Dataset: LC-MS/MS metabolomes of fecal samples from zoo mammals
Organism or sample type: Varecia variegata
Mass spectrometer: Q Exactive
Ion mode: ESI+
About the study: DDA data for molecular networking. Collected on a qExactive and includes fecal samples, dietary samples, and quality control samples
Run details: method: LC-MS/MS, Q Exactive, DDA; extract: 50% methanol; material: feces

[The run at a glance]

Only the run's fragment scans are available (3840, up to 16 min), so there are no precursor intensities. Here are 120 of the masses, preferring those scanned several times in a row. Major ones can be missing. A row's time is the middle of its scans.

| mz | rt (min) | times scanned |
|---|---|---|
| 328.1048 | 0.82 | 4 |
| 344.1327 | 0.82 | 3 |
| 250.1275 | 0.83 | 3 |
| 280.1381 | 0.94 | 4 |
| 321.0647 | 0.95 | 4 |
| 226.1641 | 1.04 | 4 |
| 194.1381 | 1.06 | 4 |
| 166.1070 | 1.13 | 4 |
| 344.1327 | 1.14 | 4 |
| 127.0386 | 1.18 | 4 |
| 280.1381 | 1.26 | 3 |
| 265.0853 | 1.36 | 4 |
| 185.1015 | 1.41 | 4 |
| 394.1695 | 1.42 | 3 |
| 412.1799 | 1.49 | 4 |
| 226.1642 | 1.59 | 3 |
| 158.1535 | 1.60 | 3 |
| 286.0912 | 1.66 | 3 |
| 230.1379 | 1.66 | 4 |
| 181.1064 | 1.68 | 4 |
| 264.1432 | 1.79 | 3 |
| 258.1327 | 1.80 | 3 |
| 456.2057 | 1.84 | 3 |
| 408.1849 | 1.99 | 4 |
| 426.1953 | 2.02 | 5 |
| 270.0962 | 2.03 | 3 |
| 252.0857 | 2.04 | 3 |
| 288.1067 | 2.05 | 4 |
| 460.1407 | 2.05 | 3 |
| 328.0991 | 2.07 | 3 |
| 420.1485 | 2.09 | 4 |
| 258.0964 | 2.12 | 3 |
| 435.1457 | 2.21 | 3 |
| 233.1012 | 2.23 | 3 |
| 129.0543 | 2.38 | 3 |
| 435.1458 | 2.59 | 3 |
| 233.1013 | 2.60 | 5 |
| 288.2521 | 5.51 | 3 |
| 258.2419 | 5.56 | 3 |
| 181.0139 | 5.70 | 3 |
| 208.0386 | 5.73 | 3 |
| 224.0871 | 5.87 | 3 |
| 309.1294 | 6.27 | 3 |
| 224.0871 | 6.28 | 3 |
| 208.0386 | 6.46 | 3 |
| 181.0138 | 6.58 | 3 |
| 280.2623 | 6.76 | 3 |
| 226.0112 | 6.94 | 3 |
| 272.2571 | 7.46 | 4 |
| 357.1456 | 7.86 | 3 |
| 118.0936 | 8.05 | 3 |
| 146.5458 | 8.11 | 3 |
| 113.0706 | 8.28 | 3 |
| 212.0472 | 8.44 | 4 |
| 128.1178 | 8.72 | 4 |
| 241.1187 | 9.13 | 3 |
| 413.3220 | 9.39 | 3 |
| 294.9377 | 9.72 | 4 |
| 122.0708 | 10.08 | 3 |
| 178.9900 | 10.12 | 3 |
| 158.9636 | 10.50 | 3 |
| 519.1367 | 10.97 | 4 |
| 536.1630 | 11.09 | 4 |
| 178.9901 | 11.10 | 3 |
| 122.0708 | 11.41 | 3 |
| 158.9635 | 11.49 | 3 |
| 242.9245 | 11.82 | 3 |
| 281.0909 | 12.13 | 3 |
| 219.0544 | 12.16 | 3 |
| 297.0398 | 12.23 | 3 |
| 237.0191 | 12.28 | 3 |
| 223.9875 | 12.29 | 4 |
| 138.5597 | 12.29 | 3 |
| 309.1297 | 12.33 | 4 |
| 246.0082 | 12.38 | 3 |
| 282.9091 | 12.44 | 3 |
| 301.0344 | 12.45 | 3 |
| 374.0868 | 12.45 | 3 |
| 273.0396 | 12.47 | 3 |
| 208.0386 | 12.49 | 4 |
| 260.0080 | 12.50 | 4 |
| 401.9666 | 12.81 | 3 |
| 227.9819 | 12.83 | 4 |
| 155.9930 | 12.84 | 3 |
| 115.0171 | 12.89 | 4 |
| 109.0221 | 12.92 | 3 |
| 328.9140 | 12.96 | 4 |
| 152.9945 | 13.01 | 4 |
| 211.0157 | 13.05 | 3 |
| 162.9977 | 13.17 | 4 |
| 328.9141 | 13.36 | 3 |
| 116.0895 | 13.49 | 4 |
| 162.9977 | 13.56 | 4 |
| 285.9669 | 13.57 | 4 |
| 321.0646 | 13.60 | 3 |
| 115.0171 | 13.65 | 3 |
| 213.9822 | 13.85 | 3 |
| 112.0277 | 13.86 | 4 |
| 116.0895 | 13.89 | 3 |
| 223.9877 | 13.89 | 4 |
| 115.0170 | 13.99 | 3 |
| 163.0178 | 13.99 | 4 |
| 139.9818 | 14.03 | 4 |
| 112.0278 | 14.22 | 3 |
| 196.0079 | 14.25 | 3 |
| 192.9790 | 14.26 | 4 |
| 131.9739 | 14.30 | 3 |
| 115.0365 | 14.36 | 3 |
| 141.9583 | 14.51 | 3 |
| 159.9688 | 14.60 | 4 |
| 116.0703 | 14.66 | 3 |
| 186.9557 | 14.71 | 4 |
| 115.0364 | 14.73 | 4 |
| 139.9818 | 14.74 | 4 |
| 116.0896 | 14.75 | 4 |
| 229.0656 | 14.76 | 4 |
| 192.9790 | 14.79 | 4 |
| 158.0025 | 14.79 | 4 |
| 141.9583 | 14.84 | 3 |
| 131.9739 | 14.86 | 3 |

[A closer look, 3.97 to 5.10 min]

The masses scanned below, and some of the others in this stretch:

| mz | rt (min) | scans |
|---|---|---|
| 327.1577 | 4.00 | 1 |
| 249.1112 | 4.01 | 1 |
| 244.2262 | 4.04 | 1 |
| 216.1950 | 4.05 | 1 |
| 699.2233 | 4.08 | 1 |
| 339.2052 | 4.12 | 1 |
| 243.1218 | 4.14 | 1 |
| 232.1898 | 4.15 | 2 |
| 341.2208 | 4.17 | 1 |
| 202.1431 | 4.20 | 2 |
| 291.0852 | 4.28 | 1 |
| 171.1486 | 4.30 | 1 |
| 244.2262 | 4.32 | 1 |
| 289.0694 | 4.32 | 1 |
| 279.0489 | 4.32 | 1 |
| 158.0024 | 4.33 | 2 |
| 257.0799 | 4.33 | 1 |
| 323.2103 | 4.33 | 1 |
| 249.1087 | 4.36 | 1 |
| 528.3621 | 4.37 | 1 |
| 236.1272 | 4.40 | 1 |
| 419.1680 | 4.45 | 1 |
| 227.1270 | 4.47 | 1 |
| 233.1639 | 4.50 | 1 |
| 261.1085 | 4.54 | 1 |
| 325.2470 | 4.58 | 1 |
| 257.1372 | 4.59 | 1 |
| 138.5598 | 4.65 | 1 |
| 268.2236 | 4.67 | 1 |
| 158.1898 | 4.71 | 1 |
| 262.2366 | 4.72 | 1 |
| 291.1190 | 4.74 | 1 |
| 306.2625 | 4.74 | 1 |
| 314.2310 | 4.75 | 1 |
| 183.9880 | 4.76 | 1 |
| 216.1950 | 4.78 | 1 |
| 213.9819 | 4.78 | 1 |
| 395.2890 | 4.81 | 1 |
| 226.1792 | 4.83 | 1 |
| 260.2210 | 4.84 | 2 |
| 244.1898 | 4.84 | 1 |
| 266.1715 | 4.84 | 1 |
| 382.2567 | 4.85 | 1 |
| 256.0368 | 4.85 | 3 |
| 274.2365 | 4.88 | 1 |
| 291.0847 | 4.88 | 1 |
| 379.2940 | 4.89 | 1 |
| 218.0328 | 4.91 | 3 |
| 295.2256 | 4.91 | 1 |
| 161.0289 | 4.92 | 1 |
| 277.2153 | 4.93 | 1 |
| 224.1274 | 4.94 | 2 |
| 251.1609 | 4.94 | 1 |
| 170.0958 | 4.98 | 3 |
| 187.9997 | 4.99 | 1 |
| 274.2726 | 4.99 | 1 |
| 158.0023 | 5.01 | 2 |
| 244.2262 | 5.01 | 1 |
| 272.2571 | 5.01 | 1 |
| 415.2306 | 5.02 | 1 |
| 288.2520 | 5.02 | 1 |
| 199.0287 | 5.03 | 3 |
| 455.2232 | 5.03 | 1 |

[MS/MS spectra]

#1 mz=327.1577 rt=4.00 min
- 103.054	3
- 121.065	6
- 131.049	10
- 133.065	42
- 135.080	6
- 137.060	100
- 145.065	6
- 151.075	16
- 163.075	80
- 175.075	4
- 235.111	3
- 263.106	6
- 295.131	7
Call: The ion is C20H23O4+. Estimated probability 1.00.
Fragment ions: 263.106 C18H15O2+ | 163.075 C10H11O2+ | 151.075 C9H11O2+ | 145.065 C10H9O+ | 137.060 C8H9O2+ | 135.080 C9H11O+ | 133.065 C9H9O+ | 131.049 C9H7O+ | 121.065 C8H9O+

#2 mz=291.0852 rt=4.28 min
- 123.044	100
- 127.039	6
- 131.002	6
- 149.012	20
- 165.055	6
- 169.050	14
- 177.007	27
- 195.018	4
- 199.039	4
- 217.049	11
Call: Ion C15H15O6+, likely [M+H]+ of C15H14O6; structure open. Estimated probability 0.94. Class: Linear 1,3-diarylpropanoids.
Fragment ions: 217.049 C12H9O4+ loss of C3H6O2 | 169.050 C8H9O4+ | 165.055 C9H9O3+ | 127.039 C6H7O3+ | 123.044 C7H7O2+
Structure candidates for C15H14O6 [M+H]+, most likely first: 3-Hydroxyphloretin, O=C(CCc1ccc(O)c(O)c1)c1c(O)cc(O)cc1O (0.46) | Cc1cc(O)c(C(=O)CCc2ccc(O)c(O)c2)c(=O)o1 (0.04) | something else (0.50)

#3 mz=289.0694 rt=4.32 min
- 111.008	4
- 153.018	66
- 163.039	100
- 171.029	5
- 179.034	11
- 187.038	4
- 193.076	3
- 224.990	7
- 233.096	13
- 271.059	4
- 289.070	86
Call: Neutral formula C15H12O6 ([M+H]+); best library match Eriodictyol, SMILES O=C1CC(c2ccc(O)c(O)c2)Oc2cc(O)cc(O)c21. Alternative with the same formula: O=C1c2cc(O)cc(O)c2OCC1c1ccc(O)c(O)c1. (Phenylpropanoids and polyketides / Flavonoids).
Fragment ions: 289.070 precursor | 271.059 C15H11O5+ loss of H2O | 187.038 C11H7O3+ | 179.034 C9H7O4+ | 163.039 C9H7O3+ | 153.018 C7H5O4+ | 111.008 C5H3O3+

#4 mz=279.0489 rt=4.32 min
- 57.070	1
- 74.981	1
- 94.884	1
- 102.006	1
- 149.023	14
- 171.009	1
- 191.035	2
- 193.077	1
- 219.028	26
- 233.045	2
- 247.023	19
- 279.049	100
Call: Ion formula probably C13H11O7+. Estimated probability 0.83.
Fragment ions: 279.049 precursor | 247.023 C12H7O6+ loss of CH4O | 233.045 C12H9O5+ loss of CH2O2 | 219.028 C11H7O5+ loss of C2H4O2 | 149.023 C8H5O3+

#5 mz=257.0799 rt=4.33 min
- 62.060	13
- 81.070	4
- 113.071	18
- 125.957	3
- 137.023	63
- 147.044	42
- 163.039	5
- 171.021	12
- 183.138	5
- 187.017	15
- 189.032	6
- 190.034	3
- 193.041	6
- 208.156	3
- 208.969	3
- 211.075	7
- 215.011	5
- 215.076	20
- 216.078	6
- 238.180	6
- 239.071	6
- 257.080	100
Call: Ion C15H13O4+, likely [M+H]+ of C15H12O4; structure open. Estimated probability 0.86.
Fragment ions: 257.080 precursor | 239.071 C15H11O3+ loss of H2O | 211.075 C14H11O2+ loss of CH2O2 | 163.039 C9H7O3+ loss of C6H6O | 147.044 C9H7O2+ | 137.023 C7H5O3+
Structure candidates for C15H12O4 [M+H]+, most likely first: Liquiritigenin, O=C1CC(c2ccc(O)cc2)Oc2cc(O)ccc21 (0.23) | isoliquiritigenin, O=C(C=Cc1ccc(O)cc1)c1ccc(O)cc1O (0.13) | 6-hydroxy-2-(4-hydroxyphenyl)-2,3-dihydrochromen-4-one, O=C1CC(c2ccc(O)cc2)Oc2ccc(O)cc21 (0.08) | 7-hydroxy-2-(3-hydroxyphenyl)-2,3-dihydrochromen-4-one, O=C1CC(c2cccc(O)c2)Oc2cc(O)ccc21 (0.04) | something else (0.52)

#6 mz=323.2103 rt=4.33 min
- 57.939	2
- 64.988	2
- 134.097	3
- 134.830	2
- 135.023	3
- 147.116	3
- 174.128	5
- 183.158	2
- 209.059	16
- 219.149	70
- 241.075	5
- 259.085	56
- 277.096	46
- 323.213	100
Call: Ion C21H27N2O+, likely [M+H]+ of C21H26N2O; structure open.

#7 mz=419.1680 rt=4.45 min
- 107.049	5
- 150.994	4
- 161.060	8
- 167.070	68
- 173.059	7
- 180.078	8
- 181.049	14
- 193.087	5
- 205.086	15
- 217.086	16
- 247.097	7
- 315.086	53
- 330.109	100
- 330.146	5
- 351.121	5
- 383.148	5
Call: Tentatively syringaresinol, COc1cc(C2OCC3C(c4cc(OC)c(O)c(OC)c4)OCC23)cc(OC)c1O (C22H26O8, [M+H]+). Estimated probability 0.64.
Fragment ions: 383.148 C22H23O6+ loss of 2 H2O | 330.109 C18H18O6+• | 315.086 C17H15O6+ | 247.097 C14H15O4+ | 217.086 C13H13O3+ | 205.086 C12H13O3+ | 193.087 C11H13O3+ | 181.049 C9H9O4+ | 173.059 C11H9O2+ | 167.070 C9H11O3+ | 161.060 C10H9O2+ | 107.049 C7H7O+
Structure candidates for C22H26O8 [M+H]+, most likely first: syringaresinol, COc1cc(C2OCC3C(c4cc(OC)c(O)c(OC)c4)OCC23)cc(OC)c1O (0.64) | something else (0.36)

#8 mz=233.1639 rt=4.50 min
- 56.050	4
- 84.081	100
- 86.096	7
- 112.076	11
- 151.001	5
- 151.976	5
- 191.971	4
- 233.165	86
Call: Ion C14H21N2O+, likely [M+H]+ of C14H20N2O; structure open. Estimated probability 0.91.
Fragment ions: 233.165 precursor | 112.076 C6H10NO+ | 86.096 C5H12N+ | 84.081 C5H10N+
Structure candidates for C14H20N2O [M+H]+, most likely first: Cc1cccc(C)c1NC(=O)CN(C)C1CC1 (in silico) (0.10) | something else (0.90)

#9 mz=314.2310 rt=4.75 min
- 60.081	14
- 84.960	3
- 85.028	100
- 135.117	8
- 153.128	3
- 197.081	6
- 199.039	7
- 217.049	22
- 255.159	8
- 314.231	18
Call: acylcarnitine; CAR 10:1; C17H31NO4; [M+H]+.
Fragment ions: 314.231 precursor | 255.159 C14H23O4+ loss of C3H9N | 135.117 C10H15+ | 85.028 C4H5O2+ | 60.081 C3H10N+

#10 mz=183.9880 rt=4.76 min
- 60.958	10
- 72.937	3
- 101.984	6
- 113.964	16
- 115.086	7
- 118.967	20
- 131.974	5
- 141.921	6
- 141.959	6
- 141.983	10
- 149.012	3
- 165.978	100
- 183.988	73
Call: Reads as inorganic or metal-containing ion. Estimated probability 0.80.

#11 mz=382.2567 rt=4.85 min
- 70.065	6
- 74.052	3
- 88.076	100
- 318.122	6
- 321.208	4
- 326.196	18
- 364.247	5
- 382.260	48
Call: Ion C21H36NO5+, likely [M+H]+ of C21H35NO5; structure open. Estimated probability 0.92.
Fragment ions: 382.260 precursor | 364.247 C21H34NO4+ loss of H2O | 326.196 C17H28NO5+ loss of C4H8 | 88.076 C4H10NO+ | 70.065 C4H8N+

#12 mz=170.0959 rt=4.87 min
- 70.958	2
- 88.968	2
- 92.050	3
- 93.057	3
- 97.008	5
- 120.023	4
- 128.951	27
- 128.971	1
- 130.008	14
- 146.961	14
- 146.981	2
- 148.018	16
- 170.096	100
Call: Ion formula probably C12H12N+. Possibly formed in the source.

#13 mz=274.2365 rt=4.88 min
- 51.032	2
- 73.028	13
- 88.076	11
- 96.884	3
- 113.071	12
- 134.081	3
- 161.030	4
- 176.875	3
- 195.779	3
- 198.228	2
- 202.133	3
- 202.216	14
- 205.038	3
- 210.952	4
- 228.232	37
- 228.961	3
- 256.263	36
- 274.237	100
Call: Ion C15H32NO3+, likely [M+H]+ of C15H31NO3; structure open. Estimated probability 0.70. Class: Carboxylic acids and derivatives.
Fragment ions: 274.237 precursor | 228.232 C14H30NO+ loss of CH2O2 | 202.216 C12H28NO+ loss of C3H4O2 | 134.081 C5H12NO3+ | 88.076 C4H10NO+ | 73.028 C3H5O2+
Structure candidates for C15H31NO3 [M+H]+, most likely first: CCCCCCCCCCCNC(C(=O)O)C(C)O (0.43) | 2-(dodecylamino)-3-hydroxypropanoic acid, CCCCCCCCCCCCNC(CO)C(=O)O (0.04) | CCCCCCCCCCCN(CCO)CC(=O)O (in silico) (0.04) | something else (0.49)

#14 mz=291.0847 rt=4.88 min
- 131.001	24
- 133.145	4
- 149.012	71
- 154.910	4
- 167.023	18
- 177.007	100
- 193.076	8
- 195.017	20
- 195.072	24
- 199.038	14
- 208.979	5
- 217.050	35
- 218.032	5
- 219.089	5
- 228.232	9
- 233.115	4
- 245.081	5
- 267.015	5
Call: Reads as metal adduct ion. Estimated probability 0.55.

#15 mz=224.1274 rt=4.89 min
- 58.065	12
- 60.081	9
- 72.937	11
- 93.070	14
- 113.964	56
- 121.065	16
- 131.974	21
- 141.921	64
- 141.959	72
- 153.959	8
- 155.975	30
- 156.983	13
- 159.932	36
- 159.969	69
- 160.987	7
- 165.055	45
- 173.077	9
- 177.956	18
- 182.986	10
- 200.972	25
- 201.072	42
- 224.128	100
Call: Ion formula probably C12H18NO3+. The call may need more than this one scan. Some main peaks are unassigned, so the spectrum may be mixed.

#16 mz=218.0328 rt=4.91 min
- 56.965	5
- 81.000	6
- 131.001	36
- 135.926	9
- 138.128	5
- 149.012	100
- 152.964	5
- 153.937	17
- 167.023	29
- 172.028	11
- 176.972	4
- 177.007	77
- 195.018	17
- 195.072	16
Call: Reads as metal adduct ion. Estimated probability 0.84.

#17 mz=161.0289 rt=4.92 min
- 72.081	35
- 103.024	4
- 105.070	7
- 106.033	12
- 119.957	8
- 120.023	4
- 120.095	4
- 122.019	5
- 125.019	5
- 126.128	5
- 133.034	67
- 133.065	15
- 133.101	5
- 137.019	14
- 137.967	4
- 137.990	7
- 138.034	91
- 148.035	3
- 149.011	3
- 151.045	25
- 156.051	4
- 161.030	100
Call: Probably not a sample metabolite as such: magnesium adduct ion, MgC4H9O5+. Estimated probability 0.55.

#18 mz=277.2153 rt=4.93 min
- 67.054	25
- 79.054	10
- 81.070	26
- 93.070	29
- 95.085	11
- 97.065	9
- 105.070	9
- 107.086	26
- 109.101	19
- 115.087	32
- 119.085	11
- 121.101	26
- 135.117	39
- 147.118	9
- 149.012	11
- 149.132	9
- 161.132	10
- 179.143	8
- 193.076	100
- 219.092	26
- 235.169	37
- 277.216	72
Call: The ion is C18H29O2+. Estimated probability 1.00.
Fragment ions: 277.216 precursor | 235.169 C15H23O2+ loss of C3H6 | 179.143 C12H19O+ loss of C6H10O | 161.132 C12H17+ | 149.132 C11H17+ | 135.117 C10H15+ | 121.101 C9H13+ | 119.085 C9H11+ | 109.101 C8H13+ | 107.086 C8H11+ | 105.070 C8H9+ | 97.065 C6H9O+ | 95.085 C7H11+ | 93.070 C7H9+ | 81.070 C6H9+ | 79.054 C6H7+ | 67.054 C5H7+

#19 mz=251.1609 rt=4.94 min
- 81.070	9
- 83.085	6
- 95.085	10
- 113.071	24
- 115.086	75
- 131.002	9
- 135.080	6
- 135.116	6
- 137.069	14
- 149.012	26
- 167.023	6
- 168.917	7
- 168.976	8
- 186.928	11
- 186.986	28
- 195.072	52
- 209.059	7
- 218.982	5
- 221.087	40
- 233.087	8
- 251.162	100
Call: By mass alone: 115.086 C5H11N2O+, 95.085 C7H11+, 83.085 C6H11+, 81.070 C6H9+.

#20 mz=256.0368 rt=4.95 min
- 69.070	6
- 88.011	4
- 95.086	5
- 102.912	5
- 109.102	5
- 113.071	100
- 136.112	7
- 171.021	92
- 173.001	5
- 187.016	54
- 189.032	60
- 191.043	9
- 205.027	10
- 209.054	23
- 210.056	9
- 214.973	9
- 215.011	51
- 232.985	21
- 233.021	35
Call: By mass alone: 113.071 C5H9N2O+, 69.070 C5H9+.

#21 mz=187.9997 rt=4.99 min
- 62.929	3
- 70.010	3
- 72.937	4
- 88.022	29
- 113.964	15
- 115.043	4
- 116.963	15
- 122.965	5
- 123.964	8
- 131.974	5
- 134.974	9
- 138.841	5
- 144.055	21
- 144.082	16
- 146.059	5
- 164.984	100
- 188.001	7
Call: Reads as inorganic or metal-containing ion. Estimated probability 0.80.

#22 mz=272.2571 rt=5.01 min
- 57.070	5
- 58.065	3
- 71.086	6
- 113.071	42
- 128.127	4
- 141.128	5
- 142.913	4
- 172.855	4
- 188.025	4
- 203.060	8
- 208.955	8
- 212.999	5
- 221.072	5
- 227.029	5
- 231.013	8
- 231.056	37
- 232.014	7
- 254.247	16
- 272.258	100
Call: Ion C16H34NO2+, likely [M+H]+ of C16H33NO2; structure open.

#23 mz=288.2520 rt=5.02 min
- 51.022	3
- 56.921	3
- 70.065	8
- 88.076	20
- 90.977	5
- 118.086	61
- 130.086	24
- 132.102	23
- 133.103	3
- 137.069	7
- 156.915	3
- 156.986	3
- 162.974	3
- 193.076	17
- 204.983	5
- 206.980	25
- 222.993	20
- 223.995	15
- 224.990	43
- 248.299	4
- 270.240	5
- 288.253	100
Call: Ion formula probably C16H34NO3+. Estimated probability 0.56.
Fragment ions: 288.253 precursor | 132.102 C6H14NO2+ | 130.086 C6H12NO2+ | 118.086 C5H12NO2+ | 88.076 C4H10NO+ | 70.065 C4H8N+
Structure candidates for C16H34NO3 [M]+, most likely first: CCCCCCCCC=C[N+](CCO)(CCO)CCO (in silico) (0.18) | something else (0.82)

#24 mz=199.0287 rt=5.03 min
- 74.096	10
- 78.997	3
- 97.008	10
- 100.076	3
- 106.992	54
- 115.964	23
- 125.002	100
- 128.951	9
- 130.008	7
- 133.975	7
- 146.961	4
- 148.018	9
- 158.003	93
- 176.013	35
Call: Reads as inorganic or metal-containing ion. This scan alone may not settle the call. Estimated probability 0.78.

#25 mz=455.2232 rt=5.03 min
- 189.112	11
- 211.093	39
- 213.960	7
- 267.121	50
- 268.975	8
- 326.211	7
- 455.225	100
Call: Ion C21H36NaO9+, likely [M+Na]+ of C21H36O9; structure open. Estimated probability 0.94.
Fragment ions: 455.225 precursor | 267.121 C12H20NaO5+ | 211.093 C9H16NaO4+ | 189.112 C9H17O4+

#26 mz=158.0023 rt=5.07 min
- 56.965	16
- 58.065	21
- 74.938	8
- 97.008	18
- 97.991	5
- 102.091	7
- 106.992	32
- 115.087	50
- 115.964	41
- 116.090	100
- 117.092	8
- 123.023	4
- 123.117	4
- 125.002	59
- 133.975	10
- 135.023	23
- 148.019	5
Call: Probably not a sample metabolite as such: calcium adduct ion, CaC6H4N3+. Estimated probability 0.63.

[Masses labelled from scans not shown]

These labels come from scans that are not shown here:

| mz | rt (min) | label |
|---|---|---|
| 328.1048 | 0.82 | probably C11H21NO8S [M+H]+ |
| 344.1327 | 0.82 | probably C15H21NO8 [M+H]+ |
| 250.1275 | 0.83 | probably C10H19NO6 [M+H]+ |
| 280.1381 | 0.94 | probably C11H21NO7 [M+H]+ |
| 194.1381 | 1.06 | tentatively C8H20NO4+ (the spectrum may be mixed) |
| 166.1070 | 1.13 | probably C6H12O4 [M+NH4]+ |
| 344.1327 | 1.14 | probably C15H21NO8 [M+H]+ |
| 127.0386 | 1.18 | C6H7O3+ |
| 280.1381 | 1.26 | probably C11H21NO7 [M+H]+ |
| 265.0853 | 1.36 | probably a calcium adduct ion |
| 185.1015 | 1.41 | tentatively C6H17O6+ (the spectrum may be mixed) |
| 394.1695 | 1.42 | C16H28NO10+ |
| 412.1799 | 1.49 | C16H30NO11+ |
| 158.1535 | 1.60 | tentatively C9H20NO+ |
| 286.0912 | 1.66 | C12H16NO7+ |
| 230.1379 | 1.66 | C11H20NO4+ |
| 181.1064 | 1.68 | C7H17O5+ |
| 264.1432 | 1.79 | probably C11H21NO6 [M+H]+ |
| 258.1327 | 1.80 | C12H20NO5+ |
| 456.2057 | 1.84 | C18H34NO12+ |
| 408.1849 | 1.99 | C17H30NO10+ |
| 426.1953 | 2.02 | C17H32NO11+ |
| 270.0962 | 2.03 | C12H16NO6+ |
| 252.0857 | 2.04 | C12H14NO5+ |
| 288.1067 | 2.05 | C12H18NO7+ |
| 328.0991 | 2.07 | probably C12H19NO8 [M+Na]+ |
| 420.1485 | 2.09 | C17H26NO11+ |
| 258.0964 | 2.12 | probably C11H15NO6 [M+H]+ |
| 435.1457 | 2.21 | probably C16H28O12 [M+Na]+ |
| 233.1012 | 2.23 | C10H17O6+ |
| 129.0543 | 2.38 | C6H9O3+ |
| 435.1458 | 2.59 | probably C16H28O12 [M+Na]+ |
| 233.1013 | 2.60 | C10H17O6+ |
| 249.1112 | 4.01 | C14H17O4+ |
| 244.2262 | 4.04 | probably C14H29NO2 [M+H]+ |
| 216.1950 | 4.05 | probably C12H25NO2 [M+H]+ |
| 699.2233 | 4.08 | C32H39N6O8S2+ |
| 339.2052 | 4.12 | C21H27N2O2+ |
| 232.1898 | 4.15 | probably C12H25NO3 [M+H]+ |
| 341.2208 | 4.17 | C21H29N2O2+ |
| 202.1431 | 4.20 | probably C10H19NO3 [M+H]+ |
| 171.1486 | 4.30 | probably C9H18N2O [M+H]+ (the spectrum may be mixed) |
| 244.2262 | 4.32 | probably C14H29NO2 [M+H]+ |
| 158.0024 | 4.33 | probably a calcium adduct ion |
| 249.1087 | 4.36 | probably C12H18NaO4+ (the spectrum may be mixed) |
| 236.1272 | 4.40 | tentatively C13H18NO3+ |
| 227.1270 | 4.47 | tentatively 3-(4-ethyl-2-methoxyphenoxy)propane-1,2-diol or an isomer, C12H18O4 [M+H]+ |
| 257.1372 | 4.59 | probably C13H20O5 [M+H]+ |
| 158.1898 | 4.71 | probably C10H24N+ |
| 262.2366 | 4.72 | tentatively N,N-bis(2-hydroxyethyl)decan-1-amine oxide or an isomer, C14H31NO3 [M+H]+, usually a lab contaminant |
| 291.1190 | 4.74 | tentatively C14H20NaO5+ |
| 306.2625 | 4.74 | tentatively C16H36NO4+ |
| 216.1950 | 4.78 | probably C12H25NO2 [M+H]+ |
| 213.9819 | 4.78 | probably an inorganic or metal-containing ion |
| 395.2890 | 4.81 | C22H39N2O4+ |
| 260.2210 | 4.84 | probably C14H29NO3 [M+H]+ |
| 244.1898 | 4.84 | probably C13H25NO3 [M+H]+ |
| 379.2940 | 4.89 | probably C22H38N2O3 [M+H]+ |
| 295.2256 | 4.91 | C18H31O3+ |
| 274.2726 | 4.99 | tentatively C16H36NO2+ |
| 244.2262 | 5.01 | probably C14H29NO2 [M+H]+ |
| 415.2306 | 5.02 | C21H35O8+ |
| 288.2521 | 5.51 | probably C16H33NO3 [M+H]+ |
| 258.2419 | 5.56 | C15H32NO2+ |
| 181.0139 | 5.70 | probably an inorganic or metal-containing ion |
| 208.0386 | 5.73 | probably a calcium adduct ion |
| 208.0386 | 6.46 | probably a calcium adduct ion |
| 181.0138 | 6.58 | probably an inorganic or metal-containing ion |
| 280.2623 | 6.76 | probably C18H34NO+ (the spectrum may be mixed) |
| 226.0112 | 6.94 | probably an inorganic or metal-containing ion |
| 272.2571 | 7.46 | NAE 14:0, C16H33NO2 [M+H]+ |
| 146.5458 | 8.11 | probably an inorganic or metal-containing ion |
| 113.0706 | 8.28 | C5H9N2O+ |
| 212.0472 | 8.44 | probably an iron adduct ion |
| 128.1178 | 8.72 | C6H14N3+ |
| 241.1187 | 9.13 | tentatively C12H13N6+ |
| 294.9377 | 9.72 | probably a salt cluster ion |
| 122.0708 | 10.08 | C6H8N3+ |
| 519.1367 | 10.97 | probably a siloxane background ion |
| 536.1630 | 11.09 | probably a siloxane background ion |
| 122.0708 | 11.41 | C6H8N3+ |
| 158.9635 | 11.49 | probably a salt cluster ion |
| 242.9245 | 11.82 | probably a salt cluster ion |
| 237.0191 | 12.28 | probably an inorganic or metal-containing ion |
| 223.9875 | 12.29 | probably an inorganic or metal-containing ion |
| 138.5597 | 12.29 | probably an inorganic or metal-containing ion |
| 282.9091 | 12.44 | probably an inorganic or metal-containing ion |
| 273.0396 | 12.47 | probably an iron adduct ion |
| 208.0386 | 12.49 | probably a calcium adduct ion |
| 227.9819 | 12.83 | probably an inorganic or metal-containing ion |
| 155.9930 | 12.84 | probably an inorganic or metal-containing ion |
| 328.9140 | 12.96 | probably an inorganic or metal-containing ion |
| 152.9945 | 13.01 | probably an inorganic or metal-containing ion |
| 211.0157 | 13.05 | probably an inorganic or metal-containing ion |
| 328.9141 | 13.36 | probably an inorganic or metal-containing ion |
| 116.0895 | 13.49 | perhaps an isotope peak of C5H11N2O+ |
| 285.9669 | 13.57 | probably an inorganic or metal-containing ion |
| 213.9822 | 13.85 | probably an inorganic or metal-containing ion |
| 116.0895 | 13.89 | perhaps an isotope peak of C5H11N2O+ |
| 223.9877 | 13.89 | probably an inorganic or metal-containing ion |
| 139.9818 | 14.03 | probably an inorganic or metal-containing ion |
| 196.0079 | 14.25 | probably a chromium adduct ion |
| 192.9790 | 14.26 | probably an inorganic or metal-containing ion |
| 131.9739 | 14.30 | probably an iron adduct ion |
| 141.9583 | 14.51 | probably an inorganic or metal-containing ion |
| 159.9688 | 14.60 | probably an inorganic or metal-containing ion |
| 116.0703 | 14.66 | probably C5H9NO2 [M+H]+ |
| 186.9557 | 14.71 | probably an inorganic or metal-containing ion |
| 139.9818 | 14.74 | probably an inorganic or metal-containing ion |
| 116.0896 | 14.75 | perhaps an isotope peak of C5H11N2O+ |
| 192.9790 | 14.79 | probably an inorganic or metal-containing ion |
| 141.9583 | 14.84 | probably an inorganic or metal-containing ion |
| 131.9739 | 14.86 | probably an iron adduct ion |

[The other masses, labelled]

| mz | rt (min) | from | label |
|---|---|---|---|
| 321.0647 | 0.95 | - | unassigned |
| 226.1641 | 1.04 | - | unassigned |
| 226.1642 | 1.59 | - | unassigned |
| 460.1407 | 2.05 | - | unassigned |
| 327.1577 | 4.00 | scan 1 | C20H23O4+ |
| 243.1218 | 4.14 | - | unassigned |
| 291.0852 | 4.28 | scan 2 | probably C15H14O6 [M+H]+ |
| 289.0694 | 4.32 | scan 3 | putatively Eriodictyol or an isomer, C15H12O6 [M+H]+ |
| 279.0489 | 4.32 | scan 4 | tentatively C13H11O7+ |
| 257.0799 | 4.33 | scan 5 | probably C15H12O4 [M+H]+ |
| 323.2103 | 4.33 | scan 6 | probably C21H26N2O [M+H]+ |
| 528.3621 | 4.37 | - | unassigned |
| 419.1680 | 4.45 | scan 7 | tentatively syringaresinol, C22H26O8 [M+H]+ |
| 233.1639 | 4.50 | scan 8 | probably C14H20N2O [M+H]+ |
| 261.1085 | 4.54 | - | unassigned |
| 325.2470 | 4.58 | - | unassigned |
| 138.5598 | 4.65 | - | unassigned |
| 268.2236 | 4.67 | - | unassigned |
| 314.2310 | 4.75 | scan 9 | CAR 10:1, C17H31NO4 [M+H]+ |
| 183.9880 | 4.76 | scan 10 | probably an inorganic or metal-containing ion |
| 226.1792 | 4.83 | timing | probably [M+H-H2O]+ of the molecule that gives 244.1898 (C13H25NO3) |
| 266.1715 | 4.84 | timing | probably [M+Na]+ of the molecule that gives 244.1898 (C13H25NO3) |
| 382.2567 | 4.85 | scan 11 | probably C21H35NO5 [M+H]+ |
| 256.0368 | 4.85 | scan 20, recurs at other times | unassigned (perhaps background, or a peak's tail) |
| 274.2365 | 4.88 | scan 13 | probably C15H31NO3 [M+H]+ |
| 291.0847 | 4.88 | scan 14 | probably a metal adduct ion |
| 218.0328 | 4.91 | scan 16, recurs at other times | probably a metal adduct ion (perhaps background, or a peak's tail) |
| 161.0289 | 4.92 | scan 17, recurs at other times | probably a magnesium adduct ion (perhaps background, or a peak's tail) |
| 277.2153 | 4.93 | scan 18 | C18H29O2+ |
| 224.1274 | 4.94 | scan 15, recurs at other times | tentatively C12H18NO3+ (the spectrum may be mixed) (perhaps background, or a peak's tail) |
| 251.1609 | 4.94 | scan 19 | unassigned |
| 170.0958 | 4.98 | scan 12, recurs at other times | tentatively C12H12N+ (perhaps background, or a peak's tail) |
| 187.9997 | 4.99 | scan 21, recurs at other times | probably an inorganic or metal-containing ion (perhaps background, or a peak's tail) |
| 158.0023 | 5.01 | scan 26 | probably a calcium adduct ion |
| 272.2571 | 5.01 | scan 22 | probably C16H33NO2 [M+H]+ |
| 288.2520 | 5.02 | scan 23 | tentatively C16H34NO3+ |
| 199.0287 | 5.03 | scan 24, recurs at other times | probably an inorganic or metal-containing ion (perhaps background, or a peak's tail) |
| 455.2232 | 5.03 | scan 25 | probably C21H36O9 [M+Na]+ |
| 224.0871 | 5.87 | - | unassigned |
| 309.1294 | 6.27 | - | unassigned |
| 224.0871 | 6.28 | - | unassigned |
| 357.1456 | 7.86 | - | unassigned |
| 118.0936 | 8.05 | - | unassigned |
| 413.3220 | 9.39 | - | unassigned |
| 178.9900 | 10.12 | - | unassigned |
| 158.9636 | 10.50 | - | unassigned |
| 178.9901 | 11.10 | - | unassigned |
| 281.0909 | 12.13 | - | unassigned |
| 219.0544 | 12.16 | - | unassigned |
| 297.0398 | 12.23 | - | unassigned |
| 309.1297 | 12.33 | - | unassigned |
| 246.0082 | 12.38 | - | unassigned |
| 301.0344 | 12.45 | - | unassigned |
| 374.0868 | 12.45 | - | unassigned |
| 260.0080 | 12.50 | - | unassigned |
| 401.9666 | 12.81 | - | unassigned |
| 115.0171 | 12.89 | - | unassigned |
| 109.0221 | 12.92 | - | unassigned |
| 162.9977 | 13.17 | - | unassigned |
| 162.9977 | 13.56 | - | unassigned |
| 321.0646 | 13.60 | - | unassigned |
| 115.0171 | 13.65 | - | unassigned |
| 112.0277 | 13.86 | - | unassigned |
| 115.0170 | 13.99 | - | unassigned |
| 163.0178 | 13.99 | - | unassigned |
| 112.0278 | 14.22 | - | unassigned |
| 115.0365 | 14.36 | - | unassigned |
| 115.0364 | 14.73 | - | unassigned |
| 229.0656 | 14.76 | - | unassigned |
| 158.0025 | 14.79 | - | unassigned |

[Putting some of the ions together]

- At 4.84 min, 3 masses probably come from one molecule, C13H25NO3: 244.1898 [M+H]+, 266.1715 [M+Na]+ and 226.1792 [M+H-H2O]+.